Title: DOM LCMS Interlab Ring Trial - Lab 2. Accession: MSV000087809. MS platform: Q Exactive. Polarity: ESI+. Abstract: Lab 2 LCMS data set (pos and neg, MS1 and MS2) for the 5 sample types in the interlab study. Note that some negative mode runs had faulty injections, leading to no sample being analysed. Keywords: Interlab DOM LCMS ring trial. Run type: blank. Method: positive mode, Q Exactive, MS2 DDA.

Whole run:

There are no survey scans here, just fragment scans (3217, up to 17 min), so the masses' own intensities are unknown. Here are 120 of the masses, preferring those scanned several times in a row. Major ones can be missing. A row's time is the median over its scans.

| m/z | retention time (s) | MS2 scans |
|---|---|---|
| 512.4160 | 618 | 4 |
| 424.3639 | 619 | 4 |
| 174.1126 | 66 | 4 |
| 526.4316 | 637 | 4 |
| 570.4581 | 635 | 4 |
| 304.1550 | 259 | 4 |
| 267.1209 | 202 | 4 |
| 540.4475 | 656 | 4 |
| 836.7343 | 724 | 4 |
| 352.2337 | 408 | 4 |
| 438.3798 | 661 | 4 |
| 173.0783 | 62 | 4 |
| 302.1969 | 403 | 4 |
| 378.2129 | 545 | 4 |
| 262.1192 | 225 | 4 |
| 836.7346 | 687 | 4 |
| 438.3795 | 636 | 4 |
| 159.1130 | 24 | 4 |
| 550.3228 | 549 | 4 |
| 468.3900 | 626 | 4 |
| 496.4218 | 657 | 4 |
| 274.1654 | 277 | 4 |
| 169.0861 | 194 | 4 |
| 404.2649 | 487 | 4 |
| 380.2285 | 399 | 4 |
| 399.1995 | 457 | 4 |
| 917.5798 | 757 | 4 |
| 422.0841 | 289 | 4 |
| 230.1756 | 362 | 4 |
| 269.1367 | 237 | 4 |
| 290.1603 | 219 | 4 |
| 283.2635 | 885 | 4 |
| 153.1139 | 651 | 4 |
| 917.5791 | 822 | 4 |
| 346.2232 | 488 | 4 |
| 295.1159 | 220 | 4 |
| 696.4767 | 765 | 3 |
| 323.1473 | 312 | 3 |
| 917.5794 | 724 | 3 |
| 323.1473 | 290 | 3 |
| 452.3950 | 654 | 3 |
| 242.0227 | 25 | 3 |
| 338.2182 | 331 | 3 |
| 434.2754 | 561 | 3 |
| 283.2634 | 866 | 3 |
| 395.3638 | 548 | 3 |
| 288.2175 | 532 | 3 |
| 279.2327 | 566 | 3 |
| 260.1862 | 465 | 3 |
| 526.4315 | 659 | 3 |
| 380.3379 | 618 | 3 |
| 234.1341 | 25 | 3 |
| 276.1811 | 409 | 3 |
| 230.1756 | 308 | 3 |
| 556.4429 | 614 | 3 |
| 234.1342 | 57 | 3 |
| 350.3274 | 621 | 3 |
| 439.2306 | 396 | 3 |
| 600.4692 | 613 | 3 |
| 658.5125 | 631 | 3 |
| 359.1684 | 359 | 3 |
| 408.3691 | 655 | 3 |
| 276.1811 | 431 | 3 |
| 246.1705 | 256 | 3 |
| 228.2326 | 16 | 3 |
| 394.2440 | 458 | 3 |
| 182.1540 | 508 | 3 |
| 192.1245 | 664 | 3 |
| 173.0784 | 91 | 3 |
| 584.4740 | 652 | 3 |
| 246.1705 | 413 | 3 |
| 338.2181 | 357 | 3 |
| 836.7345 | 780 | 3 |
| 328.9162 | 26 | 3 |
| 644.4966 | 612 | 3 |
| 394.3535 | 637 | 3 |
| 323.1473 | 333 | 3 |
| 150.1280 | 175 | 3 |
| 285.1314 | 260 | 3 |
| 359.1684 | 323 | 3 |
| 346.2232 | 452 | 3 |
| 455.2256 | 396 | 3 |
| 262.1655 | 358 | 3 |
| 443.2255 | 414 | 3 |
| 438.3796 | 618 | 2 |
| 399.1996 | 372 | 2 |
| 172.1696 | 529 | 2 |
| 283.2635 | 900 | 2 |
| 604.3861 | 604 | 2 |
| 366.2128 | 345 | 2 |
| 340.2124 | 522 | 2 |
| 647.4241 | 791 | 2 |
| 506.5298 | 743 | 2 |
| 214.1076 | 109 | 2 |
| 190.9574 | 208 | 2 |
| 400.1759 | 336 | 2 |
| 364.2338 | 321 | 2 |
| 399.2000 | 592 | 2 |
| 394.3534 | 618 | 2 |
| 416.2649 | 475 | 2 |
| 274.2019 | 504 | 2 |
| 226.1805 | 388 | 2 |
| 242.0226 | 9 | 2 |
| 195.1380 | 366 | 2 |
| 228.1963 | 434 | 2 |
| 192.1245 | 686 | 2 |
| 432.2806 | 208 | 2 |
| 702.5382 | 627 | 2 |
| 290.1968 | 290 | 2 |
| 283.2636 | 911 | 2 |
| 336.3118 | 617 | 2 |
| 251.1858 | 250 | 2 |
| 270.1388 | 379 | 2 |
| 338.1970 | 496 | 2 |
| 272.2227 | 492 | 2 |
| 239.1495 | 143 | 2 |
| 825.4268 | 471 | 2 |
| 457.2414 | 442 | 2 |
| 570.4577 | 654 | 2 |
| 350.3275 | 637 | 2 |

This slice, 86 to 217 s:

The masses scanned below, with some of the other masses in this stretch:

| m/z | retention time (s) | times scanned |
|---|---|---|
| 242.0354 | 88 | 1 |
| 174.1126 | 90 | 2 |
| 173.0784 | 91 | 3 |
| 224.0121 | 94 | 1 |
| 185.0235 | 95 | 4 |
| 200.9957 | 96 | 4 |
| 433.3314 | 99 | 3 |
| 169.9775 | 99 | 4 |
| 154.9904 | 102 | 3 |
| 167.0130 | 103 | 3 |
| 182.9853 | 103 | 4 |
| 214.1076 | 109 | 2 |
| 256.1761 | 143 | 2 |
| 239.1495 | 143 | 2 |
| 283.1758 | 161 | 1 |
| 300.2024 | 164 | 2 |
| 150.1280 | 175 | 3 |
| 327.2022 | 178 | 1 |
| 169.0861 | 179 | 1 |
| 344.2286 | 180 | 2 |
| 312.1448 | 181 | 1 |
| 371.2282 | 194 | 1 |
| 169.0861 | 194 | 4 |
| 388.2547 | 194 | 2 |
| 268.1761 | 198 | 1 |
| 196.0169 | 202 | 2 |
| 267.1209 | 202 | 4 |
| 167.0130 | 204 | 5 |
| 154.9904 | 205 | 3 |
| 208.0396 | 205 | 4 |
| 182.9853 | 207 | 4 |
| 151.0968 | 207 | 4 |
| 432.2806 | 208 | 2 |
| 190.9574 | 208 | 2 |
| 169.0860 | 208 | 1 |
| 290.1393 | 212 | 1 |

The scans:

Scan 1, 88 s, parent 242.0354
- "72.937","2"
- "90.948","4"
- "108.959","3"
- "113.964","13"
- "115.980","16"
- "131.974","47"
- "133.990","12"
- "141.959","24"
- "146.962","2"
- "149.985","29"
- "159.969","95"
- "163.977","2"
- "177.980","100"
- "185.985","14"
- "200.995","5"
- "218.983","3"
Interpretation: Likely inorganic or metal-containing ion. (p = 0.65)

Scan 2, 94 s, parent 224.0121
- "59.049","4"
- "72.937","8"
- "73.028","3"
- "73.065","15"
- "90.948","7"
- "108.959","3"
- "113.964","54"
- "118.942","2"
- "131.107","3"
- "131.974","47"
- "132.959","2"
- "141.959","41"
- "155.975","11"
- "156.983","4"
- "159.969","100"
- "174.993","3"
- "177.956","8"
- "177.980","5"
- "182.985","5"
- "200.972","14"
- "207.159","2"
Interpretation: Likely inorganic or metal-containing ion. (p = 0.80)

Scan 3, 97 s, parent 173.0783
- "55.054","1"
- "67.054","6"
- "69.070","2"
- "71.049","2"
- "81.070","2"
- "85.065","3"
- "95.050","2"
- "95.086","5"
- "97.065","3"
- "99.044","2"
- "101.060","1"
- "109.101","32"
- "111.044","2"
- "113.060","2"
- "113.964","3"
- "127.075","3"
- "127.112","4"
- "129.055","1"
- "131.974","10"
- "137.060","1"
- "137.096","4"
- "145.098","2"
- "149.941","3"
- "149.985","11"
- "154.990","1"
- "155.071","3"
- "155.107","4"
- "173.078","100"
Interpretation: Best ion formula, uncertain: C6H14NaO4+. The call may need more than this one scan.

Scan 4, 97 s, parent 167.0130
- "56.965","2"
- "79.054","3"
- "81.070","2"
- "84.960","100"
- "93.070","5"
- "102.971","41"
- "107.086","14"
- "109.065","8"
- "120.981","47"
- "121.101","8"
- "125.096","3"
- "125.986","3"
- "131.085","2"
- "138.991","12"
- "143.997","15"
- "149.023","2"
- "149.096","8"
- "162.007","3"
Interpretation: Likely inorganic or metal-containing ion. A better scan would help confirm this. (p = 0.78)

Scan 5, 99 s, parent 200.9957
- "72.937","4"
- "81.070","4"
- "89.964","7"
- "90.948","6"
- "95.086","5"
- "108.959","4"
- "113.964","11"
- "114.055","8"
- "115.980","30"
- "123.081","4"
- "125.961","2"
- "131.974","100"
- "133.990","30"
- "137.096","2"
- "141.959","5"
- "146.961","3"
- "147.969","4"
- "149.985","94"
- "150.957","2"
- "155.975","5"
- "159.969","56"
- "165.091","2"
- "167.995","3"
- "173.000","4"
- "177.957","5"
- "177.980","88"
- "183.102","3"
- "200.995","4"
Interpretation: Likely inorganic or metal-containing ion. (p = 0.80)

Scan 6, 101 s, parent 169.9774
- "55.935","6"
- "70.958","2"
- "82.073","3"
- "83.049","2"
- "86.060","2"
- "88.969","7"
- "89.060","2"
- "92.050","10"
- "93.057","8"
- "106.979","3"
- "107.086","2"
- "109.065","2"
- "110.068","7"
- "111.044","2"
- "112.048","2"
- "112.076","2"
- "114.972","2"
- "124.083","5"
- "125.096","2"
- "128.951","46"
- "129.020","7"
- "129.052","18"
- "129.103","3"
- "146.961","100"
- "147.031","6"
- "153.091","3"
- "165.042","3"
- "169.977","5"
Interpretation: Likely inorganic or metal-containing ion. (p = 0.80)

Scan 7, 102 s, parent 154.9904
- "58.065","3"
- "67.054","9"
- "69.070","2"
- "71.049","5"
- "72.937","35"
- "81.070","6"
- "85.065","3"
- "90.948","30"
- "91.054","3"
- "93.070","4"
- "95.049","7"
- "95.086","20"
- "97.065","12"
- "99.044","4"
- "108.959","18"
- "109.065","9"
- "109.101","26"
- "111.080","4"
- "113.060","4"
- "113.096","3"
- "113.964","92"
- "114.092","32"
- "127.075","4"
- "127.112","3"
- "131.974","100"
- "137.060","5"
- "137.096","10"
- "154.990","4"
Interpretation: Likely iron adduct ion: FeC4H7N2O+. (p = 0.93)

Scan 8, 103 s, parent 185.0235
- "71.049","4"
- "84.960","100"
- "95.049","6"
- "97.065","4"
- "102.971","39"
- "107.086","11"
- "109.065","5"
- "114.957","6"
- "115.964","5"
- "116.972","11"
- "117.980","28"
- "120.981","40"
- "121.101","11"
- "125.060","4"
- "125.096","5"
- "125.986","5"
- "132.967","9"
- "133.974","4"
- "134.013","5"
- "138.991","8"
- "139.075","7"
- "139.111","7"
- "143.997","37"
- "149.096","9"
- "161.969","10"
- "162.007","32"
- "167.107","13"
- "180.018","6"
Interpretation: Likely inorganic or metal-containing ion. (p = 0.80)

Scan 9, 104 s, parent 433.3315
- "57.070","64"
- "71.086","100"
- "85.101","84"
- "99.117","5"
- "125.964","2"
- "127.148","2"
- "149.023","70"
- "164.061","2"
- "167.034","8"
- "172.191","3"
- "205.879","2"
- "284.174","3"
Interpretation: Ion C27H45O4+, likely [M+H]+ of C27H44O4; structure open. (p = 0.92). Likely class: Benzene and substituted derivatives.
Candidates for C27H44O4 [M+H]+, with the chance of each: CC(C)CCCCCCCOC(=O)c1ccccc1C(=O)OCCCCCCC(C)C: 0.14; 2-O-decyl 1-O-nonyl benzene-1,2-dicarboxylate, CCCCCCCCCCOC(=O)c1ccccc1C(=O)OCCCCCCCCC: 0.09; none of these: 0.77
Assigned peaks: 57.070: C4H9+; 71.086: C5H11+; 85.101: C6H13+; 99.117: C7H15+; 149.023: C8H5O3+; 167.034: C8H7O4+

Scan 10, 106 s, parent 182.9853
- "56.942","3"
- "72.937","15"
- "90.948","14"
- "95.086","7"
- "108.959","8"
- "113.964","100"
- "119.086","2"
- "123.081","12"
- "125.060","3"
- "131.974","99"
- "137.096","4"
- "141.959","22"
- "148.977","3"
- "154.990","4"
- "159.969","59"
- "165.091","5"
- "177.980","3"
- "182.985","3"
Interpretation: Likely inorganic or metal-containing ion. A better scan would help confirm this. (p = 0.78)

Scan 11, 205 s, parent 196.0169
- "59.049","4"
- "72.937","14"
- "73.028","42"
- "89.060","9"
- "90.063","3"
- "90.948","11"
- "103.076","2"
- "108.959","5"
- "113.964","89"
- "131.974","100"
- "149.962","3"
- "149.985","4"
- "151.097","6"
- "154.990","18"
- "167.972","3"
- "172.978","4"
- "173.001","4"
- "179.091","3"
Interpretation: Likely iron adduct ion: FeC6H10N3O+. (p = 0.90)

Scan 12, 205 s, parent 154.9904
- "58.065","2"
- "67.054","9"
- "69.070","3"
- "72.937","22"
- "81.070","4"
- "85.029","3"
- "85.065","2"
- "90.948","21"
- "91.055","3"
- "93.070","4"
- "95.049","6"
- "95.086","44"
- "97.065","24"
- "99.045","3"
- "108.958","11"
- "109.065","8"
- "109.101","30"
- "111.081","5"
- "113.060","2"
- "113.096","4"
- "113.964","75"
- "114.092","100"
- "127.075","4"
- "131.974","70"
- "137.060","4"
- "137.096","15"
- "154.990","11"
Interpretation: Likely iron adduct ion: FeC4H7N2O+. (p = 0.92)

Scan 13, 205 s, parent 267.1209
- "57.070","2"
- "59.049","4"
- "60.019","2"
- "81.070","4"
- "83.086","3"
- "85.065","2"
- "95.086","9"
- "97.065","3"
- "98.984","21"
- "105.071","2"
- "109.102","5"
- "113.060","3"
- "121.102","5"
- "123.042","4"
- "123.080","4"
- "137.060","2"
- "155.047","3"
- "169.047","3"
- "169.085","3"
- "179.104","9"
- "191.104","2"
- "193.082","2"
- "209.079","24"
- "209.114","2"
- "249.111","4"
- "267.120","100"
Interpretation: Ion C12H20NaO5+, likely [M+Na]+ of C12H20O5; structure open. (p = 0.85).
Assigned peaks: 57.070: C4H9+; 59.049: C3H7O+; 81.070: C6H9+; 83.086: C6H11+; 85.065: C5H9O+; 95.086: C7H11+; 97.065: C6H9O+; 109.102: C8H13+; 113.060: C6H9O2+; 123.042: C5H8NaO2+; 137.060: C8H9O2+; 169.047: C6H10NaO4+ (C6H10O lost); 169.085: C9H13O3+ (C3H7NaO2 lost); 179.104: C9H16NaO2+ (C3H4O3 lost); 191.104: C10H16NaO2+ (C2H4O3 lost); 209.079: C9H14NaO4+ (C3H6O lost); 209.114: C10H18NaO3+ (C2H2O2 lost); 249.111: C12H18NaO4+ (H2O lost); 267.120: C12H20NaO5+ precursor

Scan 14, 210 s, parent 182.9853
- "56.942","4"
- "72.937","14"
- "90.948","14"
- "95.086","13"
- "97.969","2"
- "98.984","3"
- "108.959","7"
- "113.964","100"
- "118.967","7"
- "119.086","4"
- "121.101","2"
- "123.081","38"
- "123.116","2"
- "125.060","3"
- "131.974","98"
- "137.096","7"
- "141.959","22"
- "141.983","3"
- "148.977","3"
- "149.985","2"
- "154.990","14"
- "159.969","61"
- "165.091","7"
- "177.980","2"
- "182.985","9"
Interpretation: Likely inorganic or metal-containing ion. A better scan would help confirm this. (p = 0.78)

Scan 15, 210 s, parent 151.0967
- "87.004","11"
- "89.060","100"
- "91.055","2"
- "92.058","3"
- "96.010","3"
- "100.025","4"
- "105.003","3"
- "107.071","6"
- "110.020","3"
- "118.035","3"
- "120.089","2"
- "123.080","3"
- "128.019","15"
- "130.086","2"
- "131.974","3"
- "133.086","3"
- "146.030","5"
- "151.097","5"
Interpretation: Tentatively Triethylene glycol, OCCOCCOCCO (C6H14O4, [M+H]+). (p = 0.53). Likely class: Organooxygen compounds.
Candidates for C6H14O4 [M+H]+, with the chance of each: Triethylene glycol, OCCOCCOCCO: 0.53; none of these: 0.47
Assigned peaks: 89.060: C4H9O2+ (C2H6O2 lost); 107.071: C4H11O3+ (C2H4O lost); 151.097: C6H15O4+ precursor

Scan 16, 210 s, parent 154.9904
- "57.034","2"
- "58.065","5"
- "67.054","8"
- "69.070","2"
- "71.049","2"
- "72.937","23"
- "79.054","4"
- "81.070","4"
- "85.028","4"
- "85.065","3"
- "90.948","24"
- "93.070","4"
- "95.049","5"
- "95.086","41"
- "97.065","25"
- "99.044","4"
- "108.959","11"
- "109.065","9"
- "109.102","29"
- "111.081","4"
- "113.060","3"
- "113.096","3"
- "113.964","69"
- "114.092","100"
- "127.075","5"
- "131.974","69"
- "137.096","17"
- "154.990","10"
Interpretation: Likely iron adduct ion: FeC4H7N2O+. (p = 0.92)

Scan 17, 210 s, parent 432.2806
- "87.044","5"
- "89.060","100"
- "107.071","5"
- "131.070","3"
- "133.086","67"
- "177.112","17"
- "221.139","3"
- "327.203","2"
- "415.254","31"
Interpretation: [M+NH4]+ of C18H38O10, probably Nonaethylene glycol, OCCOCCOCCOCCOCCOCCOCCOCCOCCO. (p = 0.88). Likely class: Organooxygen compounds.
Candidates for C18H38O10 [M+NH4]+, with the chance of each: Nonaethylene glycol, OCCOCCOCCOCCOCCOCCOCCOCCOCCO: 0.88; none of these: 0.12
Assigned peaks: 87.044: C4H7O2+; 89.060: C4H9O2+ (*CCOCCO); 107.071: C4H11O3+ (*OCCOCCO); 133.086: C6H13O3+ (*CCOCCOCCO); 177.112: C8H17O4+ (*CCOCCOCCOCCO); 415.254: C18H39O10+ (NH3 lost)

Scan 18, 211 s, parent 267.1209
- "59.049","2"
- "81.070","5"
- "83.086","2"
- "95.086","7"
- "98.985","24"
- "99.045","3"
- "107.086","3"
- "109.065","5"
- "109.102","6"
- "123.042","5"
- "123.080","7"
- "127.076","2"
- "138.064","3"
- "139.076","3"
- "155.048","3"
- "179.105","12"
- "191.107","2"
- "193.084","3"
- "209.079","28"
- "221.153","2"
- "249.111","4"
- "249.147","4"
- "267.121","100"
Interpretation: Ion C12H20NaO5+, likely [M+Na]+ of C12H20O5; structure open. (p = 0.84).
Assigned peaks: 59.049: C3H7O+; 81.070: C6H9+; 83.086: C6H11+; 95.086: C7H11+; 99.045: C5H7O2+; 107.086: C8H11+; 109.065: C7H9O+; 109.102: C8H13+; 123.042: C5H8NaO2+; 127.076: C7H11O2+; 139.076: C8H11O2+; 179.105: C9H16NaO2+ (C3H4O3 lost); 191.107: C12H15O2+; 193.084: C9H14NaO3+ (C3H6O2 lost); 209.079: C9H14NaO4+ (C3H6O lost); 267.121: C12H20NaO5+ precursor

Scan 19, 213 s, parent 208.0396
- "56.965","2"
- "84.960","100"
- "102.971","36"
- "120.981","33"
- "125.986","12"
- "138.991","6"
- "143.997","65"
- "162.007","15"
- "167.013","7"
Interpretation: Likely calcium adduct ion: CaC7H10N3O2+. (p = 0.80)

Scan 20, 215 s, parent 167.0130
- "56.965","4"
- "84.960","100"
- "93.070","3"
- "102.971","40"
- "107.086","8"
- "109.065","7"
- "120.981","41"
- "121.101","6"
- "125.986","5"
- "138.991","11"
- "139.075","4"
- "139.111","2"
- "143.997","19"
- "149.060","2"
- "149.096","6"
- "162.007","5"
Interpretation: Likely inorganic or metal-containing ion. (p = 0.80)

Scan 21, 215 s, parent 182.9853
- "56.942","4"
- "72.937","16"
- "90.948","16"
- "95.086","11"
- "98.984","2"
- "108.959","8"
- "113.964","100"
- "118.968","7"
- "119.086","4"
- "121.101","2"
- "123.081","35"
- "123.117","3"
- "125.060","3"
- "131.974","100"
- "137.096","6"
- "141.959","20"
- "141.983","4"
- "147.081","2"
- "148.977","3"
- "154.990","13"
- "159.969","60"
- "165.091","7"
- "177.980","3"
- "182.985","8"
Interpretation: Likely inorganic or metal-containing ion. A better scan would help confirm this. (p = 0.78)

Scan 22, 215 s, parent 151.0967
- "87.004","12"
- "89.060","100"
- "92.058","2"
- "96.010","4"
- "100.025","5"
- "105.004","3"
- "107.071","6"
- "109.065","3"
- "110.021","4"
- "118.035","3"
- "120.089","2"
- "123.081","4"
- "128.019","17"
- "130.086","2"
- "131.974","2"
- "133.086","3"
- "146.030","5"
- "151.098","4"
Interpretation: Tentatively Triethylene glycol, OCCOCCOCCO (C6H14O4, [M+H]+). (p = 0.53). Likely class: Organooxygen compounds.
Candidates for C6H14O4 [M+H]+, with the chance of each: Triethylene glycol, OCCOCCOCCO: 0.53; none of these: 0.47
Assigned peaks: 89.060: C4H9O2+ (C2H6O2 lost); 107.071: C4H11O3+ (C2H4O lost); 151.098: C6H15O4+ precursor

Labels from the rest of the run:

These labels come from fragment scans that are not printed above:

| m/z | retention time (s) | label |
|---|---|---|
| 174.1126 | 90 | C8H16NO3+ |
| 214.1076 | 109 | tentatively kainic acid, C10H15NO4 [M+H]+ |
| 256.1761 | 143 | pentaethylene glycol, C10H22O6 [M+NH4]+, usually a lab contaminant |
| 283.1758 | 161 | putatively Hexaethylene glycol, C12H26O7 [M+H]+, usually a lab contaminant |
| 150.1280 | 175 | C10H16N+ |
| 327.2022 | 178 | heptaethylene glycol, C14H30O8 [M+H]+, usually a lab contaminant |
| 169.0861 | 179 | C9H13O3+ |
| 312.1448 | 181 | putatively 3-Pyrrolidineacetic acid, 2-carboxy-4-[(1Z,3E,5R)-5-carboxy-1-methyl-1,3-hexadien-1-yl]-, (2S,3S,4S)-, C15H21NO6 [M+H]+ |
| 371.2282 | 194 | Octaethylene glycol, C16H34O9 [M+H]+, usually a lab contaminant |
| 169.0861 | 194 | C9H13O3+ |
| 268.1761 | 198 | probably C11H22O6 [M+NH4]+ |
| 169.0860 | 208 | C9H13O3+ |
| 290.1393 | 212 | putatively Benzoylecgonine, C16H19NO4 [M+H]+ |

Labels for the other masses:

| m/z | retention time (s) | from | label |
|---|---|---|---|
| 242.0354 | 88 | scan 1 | probably an inorganic or metal-containing ion |
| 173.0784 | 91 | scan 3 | tentatively C6H14NaO4+ |
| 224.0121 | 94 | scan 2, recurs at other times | probably an inorganic or metal-containing ion (perhaps background, or a peak's tail) |
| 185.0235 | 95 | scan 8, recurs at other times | probably an inorganic or metal-containing ion (perhaps background, or a peak's tail) |
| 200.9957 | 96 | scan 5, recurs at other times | probably an inorganic or metal-containing ion (perhaps background, or a peak's tail) |
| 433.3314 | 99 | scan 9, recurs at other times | probably C27H44O4 [M+H]+ (perhaps background, or a peak's tail) |
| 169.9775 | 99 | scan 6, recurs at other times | probably an inorganic or metal-containing ion (perhaps background, or a peak's tail) |
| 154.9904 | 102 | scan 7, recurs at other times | probably an iron adduct ion (perhaps background, or a peak's tail) |
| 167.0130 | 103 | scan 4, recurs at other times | probably an inorganic or metal-containing ion (perhaps background, or a peak's tail) |
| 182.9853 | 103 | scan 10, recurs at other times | probably an inorganic or metal-containing ion (perhaps background, or a peak's tail) |
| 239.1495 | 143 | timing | probably [M+H]+ of the molecule that gives 256.1761 (pentaethylene glycol), usually a lab contaminant |
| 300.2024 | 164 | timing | probably [M+NH4]+ of the molecule that gives 283.1758 (putatively Hexaethylene glycol), usually a lab contaminant |
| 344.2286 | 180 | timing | probably [M+NH4]+ of the molecule that gives 327.2022 (heptaethylene glycol), usually a lab contaminant |
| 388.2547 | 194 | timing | probably [M+NH4]+ of the molecule that gives 371.2282 (Octaethylene glycol), usually a lab contaminant |
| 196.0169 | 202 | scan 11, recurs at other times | probably an iron adduct ion (perhaps background, or a peak's tail) |
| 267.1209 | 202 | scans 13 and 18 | probably C12H20O5 [M+Na]+ |
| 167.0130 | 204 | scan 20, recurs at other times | probably an inorganic or metal-containing ion (perhaps background, or a peak's tail) |
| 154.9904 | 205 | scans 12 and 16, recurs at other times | probably an iron adduct ion (perhaps background, or a peak's tail) |
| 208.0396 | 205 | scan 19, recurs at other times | probably a calcium adduct ion (perhaps background, or a peak's tail) |
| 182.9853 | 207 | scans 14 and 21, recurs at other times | probably an inorganic or metal-containing ion (perhaps background, or a peak's tail) |
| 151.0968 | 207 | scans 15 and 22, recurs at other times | tentatively Triethylene glycol, C6H14O4 [M+H]+, usually a lab contaminant (perhaps background, or a peak's tail) |
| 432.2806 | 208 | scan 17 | likely Nonaethylene glycol, C18H38O10 [M+NH4]+, usually a lab contaminant |
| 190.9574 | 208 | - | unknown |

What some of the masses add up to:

- At 143 s, 2 masses probably come from one molecule, pentaethylene glycol (C10H22O6), usually a lab contaminant: 256.1761 [M+NH4]+ and 239.1495 [M+H]+.
- At 161 s, 2 masses probably come from one molecule, putatively Hexaethylene glycol (C12H26O7), usually a lab contaminant: 283.1758 [M+H]+ and 300.2024 [M+NH4]+.
- At 178 s, 2 masses probably come from one molecule, heptaethylene glycol (C14H30O8), usually a lab contaminant: 327.2022 [M+H]+ and 344.2286 [M+NH4]+.
- At 194 s, 2 masses probably come from one molecule, Octaethylene glycol (C16H34O9), usually a lab contaminant: 371.2282 [M+H]+ and 388.2547 [M+NH4]+.